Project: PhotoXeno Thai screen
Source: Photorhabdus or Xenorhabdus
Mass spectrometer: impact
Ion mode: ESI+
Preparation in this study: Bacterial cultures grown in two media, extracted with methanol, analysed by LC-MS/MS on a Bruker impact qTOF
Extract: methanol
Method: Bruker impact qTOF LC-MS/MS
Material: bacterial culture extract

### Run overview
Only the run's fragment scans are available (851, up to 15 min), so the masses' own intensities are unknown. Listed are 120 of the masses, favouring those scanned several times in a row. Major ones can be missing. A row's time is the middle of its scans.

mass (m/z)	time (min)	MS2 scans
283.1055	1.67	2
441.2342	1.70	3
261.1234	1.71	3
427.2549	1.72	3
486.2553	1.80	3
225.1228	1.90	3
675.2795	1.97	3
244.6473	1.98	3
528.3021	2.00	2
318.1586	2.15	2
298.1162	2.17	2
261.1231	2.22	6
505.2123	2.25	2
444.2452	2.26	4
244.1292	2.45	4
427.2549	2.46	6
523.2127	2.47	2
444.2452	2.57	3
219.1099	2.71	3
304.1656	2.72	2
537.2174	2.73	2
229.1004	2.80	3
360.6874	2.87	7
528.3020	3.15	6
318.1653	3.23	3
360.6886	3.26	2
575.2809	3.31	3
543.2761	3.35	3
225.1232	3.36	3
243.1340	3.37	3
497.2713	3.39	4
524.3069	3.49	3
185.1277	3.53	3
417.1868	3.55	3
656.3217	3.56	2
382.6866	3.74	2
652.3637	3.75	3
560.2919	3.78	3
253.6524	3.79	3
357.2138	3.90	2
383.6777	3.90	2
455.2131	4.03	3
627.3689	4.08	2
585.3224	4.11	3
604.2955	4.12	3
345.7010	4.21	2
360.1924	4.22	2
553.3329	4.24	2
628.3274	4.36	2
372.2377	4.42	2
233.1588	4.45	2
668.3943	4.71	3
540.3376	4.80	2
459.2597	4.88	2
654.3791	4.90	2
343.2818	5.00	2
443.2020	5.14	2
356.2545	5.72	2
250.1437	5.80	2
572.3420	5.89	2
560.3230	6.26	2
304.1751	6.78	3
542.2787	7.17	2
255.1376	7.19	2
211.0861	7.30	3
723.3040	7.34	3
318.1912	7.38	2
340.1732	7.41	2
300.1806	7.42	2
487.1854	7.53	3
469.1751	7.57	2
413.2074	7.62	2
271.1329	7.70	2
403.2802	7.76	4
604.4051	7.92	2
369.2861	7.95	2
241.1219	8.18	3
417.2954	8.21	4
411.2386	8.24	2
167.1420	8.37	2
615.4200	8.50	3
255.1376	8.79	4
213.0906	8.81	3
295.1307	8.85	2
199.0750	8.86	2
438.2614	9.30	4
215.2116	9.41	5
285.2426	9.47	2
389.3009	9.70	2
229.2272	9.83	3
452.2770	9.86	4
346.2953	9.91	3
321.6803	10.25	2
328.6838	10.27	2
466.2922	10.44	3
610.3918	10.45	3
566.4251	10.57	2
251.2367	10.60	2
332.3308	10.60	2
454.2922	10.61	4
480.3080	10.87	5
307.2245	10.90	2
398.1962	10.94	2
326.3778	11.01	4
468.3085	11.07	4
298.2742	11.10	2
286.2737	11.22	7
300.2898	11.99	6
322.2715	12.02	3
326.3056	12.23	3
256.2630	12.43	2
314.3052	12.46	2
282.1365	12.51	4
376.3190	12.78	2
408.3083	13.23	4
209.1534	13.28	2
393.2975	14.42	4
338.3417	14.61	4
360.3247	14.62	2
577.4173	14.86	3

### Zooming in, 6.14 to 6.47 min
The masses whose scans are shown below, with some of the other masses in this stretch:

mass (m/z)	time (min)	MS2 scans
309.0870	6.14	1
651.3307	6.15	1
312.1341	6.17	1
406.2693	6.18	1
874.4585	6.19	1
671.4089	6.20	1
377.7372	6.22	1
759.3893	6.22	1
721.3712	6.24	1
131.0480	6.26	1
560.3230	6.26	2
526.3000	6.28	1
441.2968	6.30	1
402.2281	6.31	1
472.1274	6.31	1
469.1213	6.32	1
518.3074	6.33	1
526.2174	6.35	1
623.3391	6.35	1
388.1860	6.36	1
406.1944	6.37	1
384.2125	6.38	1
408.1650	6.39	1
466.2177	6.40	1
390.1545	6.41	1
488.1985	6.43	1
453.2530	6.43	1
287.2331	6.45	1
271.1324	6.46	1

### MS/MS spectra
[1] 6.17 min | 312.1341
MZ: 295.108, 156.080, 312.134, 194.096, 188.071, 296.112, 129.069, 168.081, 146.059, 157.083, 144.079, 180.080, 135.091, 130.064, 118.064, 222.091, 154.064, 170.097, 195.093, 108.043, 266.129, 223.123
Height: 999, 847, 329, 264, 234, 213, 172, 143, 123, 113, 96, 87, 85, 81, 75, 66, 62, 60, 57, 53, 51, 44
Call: Ion formula C17H18N3O3+; adduct and structure open. Confidence 0.99.
Annotated peaks:
- 312.134: C17H18N3O3+ precursor
- 295.108: C17H15N2O3+
- 266.129: C16H16N3O+
- 223.123: C15H15N2+
- 222.091: C15H12NO+
- 194.096: C14H12N+
- 188.071: C11H10NO2+
- 180.080: C13H10N+
- 170.097: C12H12N+
- 168.081: C12H10N+
- 156.080: C11H10N+
- 154.064: C11H8N+
- 146.059: C9H8NO+
- 144.079: C10H10N+
- 135.091: C8H11N2+
- 130.064: C9H8N+
- 129.069: C10H9+
- 118.064: C8H8N+
- 108.043: C6H6NO+

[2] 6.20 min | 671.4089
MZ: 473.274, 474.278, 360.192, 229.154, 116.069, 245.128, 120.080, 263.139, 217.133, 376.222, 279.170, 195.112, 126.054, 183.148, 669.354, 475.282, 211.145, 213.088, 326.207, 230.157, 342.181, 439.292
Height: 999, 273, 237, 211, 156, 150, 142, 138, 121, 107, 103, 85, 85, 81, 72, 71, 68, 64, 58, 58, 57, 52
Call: Tentatively CC(C)CC(NC(=O)C(Cc1ccccc1)NC(=O)C1CCCN1C(=O)C1CCCN1C(=O)C(NC(=O)C(N)C(C)C)C(C)C)C(=O)O or a related isomer (C35H54N6O7, [M+H]+). Confidence 0.55.
Annotated peaks:
- 473.274: C25H37N4O5+
- 229.154: C11H21N2O3+
- 217.133: C13H17N2O+
- 211.145: C16H19+
- 195.112: C10H15N2O2+
- 183.148: C10H19N2O+
- 126.054: C6H8NO2+
- 116.069: C5H10NO2+

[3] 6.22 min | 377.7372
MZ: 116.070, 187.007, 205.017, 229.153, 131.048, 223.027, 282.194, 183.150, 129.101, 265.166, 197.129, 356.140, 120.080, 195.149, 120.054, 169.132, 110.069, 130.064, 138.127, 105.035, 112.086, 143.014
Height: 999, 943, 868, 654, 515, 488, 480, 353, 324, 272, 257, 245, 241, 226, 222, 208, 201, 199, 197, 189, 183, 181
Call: Small ions: 138.127 C9H16N+, 116.070 C5H10NO2+.

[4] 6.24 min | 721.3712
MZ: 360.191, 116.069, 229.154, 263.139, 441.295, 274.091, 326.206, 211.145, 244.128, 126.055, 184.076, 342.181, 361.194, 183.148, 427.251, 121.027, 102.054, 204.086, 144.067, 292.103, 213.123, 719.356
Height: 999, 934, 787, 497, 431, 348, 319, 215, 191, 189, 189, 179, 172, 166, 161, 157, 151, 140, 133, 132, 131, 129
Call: Small ions: 116.069 C5H10NO2+, 102.054 C4H8NO2+.

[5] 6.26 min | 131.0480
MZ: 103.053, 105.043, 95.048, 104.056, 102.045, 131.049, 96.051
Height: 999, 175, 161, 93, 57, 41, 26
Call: Ion formula C9H7O+; adduct and structure open. Confidence 0.99.
Annotated peaks:
- 131.049: C9H7O+ precursor
- 103.053: C8H7+

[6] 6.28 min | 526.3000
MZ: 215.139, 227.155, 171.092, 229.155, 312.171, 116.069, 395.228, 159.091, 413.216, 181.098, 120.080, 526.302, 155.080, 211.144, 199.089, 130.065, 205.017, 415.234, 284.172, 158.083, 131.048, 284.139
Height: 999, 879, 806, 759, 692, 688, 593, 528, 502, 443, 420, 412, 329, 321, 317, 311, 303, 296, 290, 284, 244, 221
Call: Formula candidates: C31H45NO4P+ 0.59. Top candidate: [M+H]+ of C31H44NO4P. If C31H45NO4P+: assigned product ions: 415.234 C25H36O3P+, 413.216 C25H34O3P+, 395.228 C22H36O4P+, 312.171 C16H27NO3P+, 229.155 C16H21O+, 215.139 C15H19O+, 155.080 C5H16O3P+, 131.048 C9H7O+, 130.065 C9H8N+.

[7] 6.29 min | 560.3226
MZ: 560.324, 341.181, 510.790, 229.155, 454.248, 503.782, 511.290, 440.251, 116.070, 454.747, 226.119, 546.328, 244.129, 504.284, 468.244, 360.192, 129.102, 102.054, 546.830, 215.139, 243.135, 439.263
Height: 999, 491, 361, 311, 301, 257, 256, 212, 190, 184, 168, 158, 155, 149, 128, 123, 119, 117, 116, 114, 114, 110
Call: Small ions: 116.070 C5H10NO2+, 102.054 C4H8NO2+.

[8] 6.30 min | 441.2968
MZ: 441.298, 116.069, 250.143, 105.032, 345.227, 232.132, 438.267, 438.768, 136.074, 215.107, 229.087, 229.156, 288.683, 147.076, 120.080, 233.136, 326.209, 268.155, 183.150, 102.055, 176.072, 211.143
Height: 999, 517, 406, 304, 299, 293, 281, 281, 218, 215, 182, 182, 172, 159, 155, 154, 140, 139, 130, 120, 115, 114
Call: Small ions: 116.069 C5H10NO2+, 102.055 C4H8NO2+.

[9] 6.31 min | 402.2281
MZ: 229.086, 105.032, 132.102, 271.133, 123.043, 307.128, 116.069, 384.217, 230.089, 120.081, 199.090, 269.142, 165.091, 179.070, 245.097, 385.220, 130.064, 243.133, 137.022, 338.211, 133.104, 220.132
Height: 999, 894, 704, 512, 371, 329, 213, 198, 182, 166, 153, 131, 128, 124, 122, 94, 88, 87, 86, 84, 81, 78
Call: Mass differences fit H2O to 384.217. Small ions: 116.069 C5H10NO2+.

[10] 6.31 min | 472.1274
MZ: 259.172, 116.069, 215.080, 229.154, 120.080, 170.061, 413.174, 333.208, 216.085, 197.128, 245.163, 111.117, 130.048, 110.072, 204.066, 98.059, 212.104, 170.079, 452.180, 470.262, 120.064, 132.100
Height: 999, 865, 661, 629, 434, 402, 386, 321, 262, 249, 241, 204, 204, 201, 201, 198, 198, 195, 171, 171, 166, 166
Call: Small ions: 120.064 C4H10NO3+, 116.069 C5H10NO2+, 111.117 C8H15+.

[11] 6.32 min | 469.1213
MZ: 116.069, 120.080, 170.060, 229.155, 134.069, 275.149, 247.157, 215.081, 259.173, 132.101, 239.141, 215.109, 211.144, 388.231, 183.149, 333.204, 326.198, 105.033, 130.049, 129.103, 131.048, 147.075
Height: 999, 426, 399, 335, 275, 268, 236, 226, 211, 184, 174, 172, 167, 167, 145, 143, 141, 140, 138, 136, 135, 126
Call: Formula candidates: C15H25N4O11S+ 0.25. Small ions: 116.069 C5H10NO2+.

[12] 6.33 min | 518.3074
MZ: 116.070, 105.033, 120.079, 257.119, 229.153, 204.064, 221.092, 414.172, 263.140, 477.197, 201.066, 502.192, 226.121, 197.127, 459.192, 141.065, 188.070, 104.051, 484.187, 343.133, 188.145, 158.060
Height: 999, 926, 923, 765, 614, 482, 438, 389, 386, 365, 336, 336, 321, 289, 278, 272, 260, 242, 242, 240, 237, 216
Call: Small ions: 116.070 C5H10NO2+.

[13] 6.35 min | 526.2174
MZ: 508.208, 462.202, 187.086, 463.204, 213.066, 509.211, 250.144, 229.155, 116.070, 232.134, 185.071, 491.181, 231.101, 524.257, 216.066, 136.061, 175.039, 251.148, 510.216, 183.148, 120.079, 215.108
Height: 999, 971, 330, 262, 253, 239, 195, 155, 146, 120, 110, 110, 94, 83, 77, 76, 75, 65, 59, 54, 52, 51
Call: Formula candidates: C24H36N3O8S+ 0.11. Mass differences fit H2O to 508.208, H2O + NH3 to 491.181, CH2O2 + H2O to 462.202. Small ions: 116.070 C5H10NO2+.

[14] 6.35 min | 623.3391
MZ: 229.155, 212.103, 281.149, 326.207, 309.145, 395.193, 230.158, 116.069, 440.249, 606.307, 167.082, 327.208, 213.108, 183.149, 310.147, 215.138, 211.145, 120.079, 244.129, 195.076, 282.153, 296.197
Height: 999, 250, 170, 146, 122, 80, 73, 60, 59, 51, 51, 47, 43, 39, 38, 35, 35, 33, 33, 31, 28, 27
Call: Likely formula C29H46N6O9 ([M+H]+, ion C29H47N6O9+). Confidence 0.93.
Annotated peaks:
- 606.307: C29H44N5O9+
- 395.193: C18H27N4O6+
- 167.082: C8H11N2O2+
- 116.069: C5H10NO2+

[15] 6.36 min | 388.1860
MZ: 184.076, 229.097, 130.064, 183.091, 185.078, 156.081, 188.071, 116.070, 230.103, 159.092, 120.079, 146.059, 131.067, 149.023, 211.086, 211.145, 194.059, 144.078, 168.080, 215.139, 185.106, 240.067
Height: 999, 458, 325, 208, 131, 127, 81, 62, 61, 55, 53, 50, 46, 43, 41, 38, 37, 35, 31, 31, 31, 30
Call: Formula candidates: C17H30N3O5S+ 0.54; C20H26N3O5+ 0.41. Top candidate: [M+H]+ of C17H29N3O5S. If C17H30N3O5S+: assigned ions: 229.097 C10H17N2O2S+, 211.086 C13H11N2O+, 183.091 C12H11N2+, 159.092 C10H11N2+, 156.081 C11H10N+, 149.023 C8H5O3+, 146.059 C9H8NO+, 130.064 C9H8N+, 116.070 C5H10NO2+.

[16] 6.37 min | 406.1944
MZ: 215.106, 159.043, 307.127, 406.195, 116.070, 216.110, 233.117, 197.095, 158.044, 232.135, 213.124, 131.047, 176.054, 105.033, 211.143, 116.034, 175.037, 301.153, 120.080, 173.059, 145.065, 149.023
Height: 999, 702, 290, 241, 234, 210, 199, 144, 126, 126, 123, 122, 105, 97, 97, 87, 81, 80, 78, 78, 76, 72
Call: Ion formula C20H28N3O6+; adduct and structure open. Another ion of the same compound would help confirm this. Confidence 0.92.
Annotated peaks:
- 406.195: C20H28N3O6+ precursor
- 307.127: C15H19N2O5+
- 301.153: C17H21N2O3+
- 233.117: C14H17O3+
- 215.106: C14H15O2+
- 211.143: C11H19N2O2+
- 197.095: C14H13O+
- 176.054: C6H10NO5+
- 175.037: C10H7O3+
- 173.059: C11H9O2+
- 159.043: C10H7O2+
- 158.044: C6H8NO4+
- 149.023: C8H5O3+
- 145.065: C10H9O+
- 131.047: C9H7O+
- 116.070: C5H10NO2+
- 116.034: C4H6NO3+
- 105.033: C7H5O+

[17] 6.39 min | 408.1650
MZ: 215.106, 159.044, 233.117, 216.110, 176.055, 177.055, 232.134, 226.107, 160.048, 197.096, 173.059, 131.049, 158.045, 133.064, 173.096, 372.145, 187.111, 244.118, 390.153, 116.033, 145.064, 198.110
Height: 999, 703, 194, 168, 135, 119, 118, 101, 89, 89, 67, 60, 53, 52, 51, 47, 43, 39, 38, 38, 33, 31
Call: Likely formula C20H25NO8 ([M+H]+, ion C20H26NO8+). Confidence 0.98.
Chance of each structure for C20H25NO8 [M+H]+:
- CC(C)CC(NC(=O)C(O)C1OC(=O)CC1O)C1Cc2cccc(O)c2C(=O)O1 (in silico), p=17%
- other, p=83%
Annotated peaks:
- 372.145: C20H22NO6+
- 233.117: C14H17O3+
- 232.134: C14H18NO2+
- 226.107: C11H16NO4+
- 215.106: C14H15O2+
- 197.096: C14H13O+
- 187.111: C13H15O+
- 177.055: C10H9O3+
- 176.055: C6H10NO5+
- 173.096: C12H13O+
- 173.059: C11H9O2+
- 159.044: C10H7O2+
- 158.045: C6H8NO4+
- 133.064: C9H9O+
- 131.049: C9H7O+

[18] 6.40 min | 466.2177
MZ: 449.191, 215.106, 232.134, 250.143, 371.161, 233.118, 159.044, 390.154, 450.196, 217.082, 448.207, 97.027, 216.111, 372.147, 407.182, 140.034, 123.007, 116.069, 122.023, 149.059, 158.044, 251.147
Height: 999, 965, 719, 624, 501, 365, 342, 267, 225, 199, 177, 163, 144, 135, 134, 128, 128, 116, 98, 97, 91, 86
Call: Tentatively CC(=O)NC1CC(=O)OC1C(O)C(=O)NC(CC(C)C)C1Cc2cccc(O)c2C(=O)O1 or a related isomer (C22H28N2O8, [M+NH4]+). Confidence 0.51.
Chance of each structure:
- CC(=O)NC1CC(=O)OC1C(O)C(=O)NC(CC(C)C)C1Cc2cccc(O)c2C(=O)O1 as [M+NH4]+, p=38%
- CC(=O)NC(CC(N)=O)C(O)C(O)C(=O)NC(CC(C)C)C1Cc2cccc(O)c2C(=O)O1 as [M+H]+, p=14%
- other, p=48%
Annotated peaks:
- 449.191: C22H29N2O8+
- 448.207: C22H30N3O7+
- 407.182: C20H27N2O7+
- 390.154: C20H24NO7+
- 371.161: C20H23N2O5+
- 250.143: C14H20NO3+
- 232.134: C14H18NO2+
- 215.106: C14H15O2+
- 159.044: C10H7O2+
- 158.044: C6H8NO4+
- 149.059: C9H9O2+
- 140.034: C6H6NO3+
- 122.023: C6H4NO2+
- 116.069: C5H10NO2+
- 97.027: C5H5O2+

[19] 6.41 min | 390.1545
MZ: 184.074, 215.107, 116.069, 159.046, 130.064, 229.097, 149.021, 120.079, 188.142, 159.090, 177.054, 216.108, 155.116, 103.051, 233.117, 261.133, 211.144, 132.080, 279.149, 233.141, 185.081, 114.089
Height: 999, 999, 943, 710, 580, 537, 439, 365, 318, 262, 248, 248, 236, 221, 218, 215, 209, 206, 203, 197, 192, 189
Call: Formula candidates: C19H25N3O4P+ 0.27. Small ions: 116.069 C5H10NO2+.

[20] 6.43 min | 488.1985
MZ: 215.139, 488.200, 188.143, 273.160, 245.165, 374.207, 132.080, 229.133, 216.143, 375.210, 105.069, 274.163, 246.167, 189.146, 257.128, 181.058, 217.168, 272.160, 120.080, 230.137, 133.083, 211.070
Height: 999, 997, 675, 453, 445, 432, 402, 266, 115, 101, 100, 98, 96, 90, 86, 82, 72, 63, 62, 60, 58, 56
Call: Ion formula C22H31N3NaO8+; adduct and structure open. Another ion of the same compound would help confirm this. Confidence 0.94.
Annotated peaks:
- 488.200: C22H31N3NaO8+ precursor
- 374.207: C20H28N3O4+
- 245.165: C15H21N2O+
- 229.133: C14H17N2O+
- 188.143: C13H18N+
- 132.080: C9H10N+
- 105.069: C8H9+

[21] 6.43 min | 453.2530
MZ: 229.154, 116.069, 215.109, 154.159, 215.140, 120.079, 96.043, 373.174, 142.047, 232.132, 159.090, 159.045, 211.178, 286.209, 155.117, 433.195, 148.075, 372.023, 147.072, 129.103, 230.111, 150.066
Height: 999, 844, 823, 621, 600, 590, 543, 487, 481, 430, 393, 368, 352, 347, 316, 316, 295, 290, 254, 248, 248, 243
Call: Small ions: 154.159 C10H20N+, 129.103 C6H13N2O+, 116.069 C5H10NO2+.

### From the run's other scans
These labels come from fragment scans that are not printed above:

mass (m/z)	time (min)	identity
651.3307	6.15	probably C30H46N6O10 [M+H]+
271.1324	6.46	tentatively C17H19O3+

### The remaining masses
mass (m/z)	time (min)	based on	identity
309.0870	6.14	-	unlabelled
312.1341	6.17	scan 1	C17H18N3O3+
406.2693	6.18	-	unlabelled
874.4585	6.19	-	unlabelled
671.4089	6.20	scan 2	tentatively CC(C)CC(NC(=O)C(Cc1ccccc1)NC(=O)C1CCCN1C(=O)C1CCCN1C(=O)C(NC(=O)C(N)C(C)C)C(C)C)C(=O)O or an isomer, C35H54N6O7 [M+H]+
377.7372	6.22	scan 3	unlabelled
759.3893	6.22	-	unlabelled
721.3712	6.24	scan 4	unlabelled
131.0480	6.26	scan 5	C9H7O+
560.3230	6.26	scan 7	unlabelled
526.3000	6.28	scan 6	unlabelled
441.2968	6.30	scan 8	unlabelled
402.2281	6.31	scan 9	unlabelled
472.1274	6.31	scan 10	unlabelled
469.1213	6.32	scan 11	unlabelled
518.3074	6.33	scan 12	unlabelled
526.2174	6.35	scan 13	unlabelled
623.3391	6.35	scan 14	probably C29H46N6O9 [M+H]+
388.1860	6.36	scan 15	unlabelled
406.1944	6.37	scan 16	probably C20H28N3O6+
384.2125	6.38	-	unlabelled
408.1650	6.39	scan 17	probably C20H25NO8 [M+H]+
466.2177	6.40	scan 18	tentatively CC(=O)NC1CC(=O)OC1C(O)C(=O)NC(CC(C)C)C1Cc2cccc(O)c2C(=O)O1 or an isomer, C22H28N2O8 [M+NH4]+
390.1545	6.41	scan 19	unlabelled
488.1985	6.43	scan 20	probably C22H31N3NaO8+
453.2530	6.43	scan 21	unlabelled
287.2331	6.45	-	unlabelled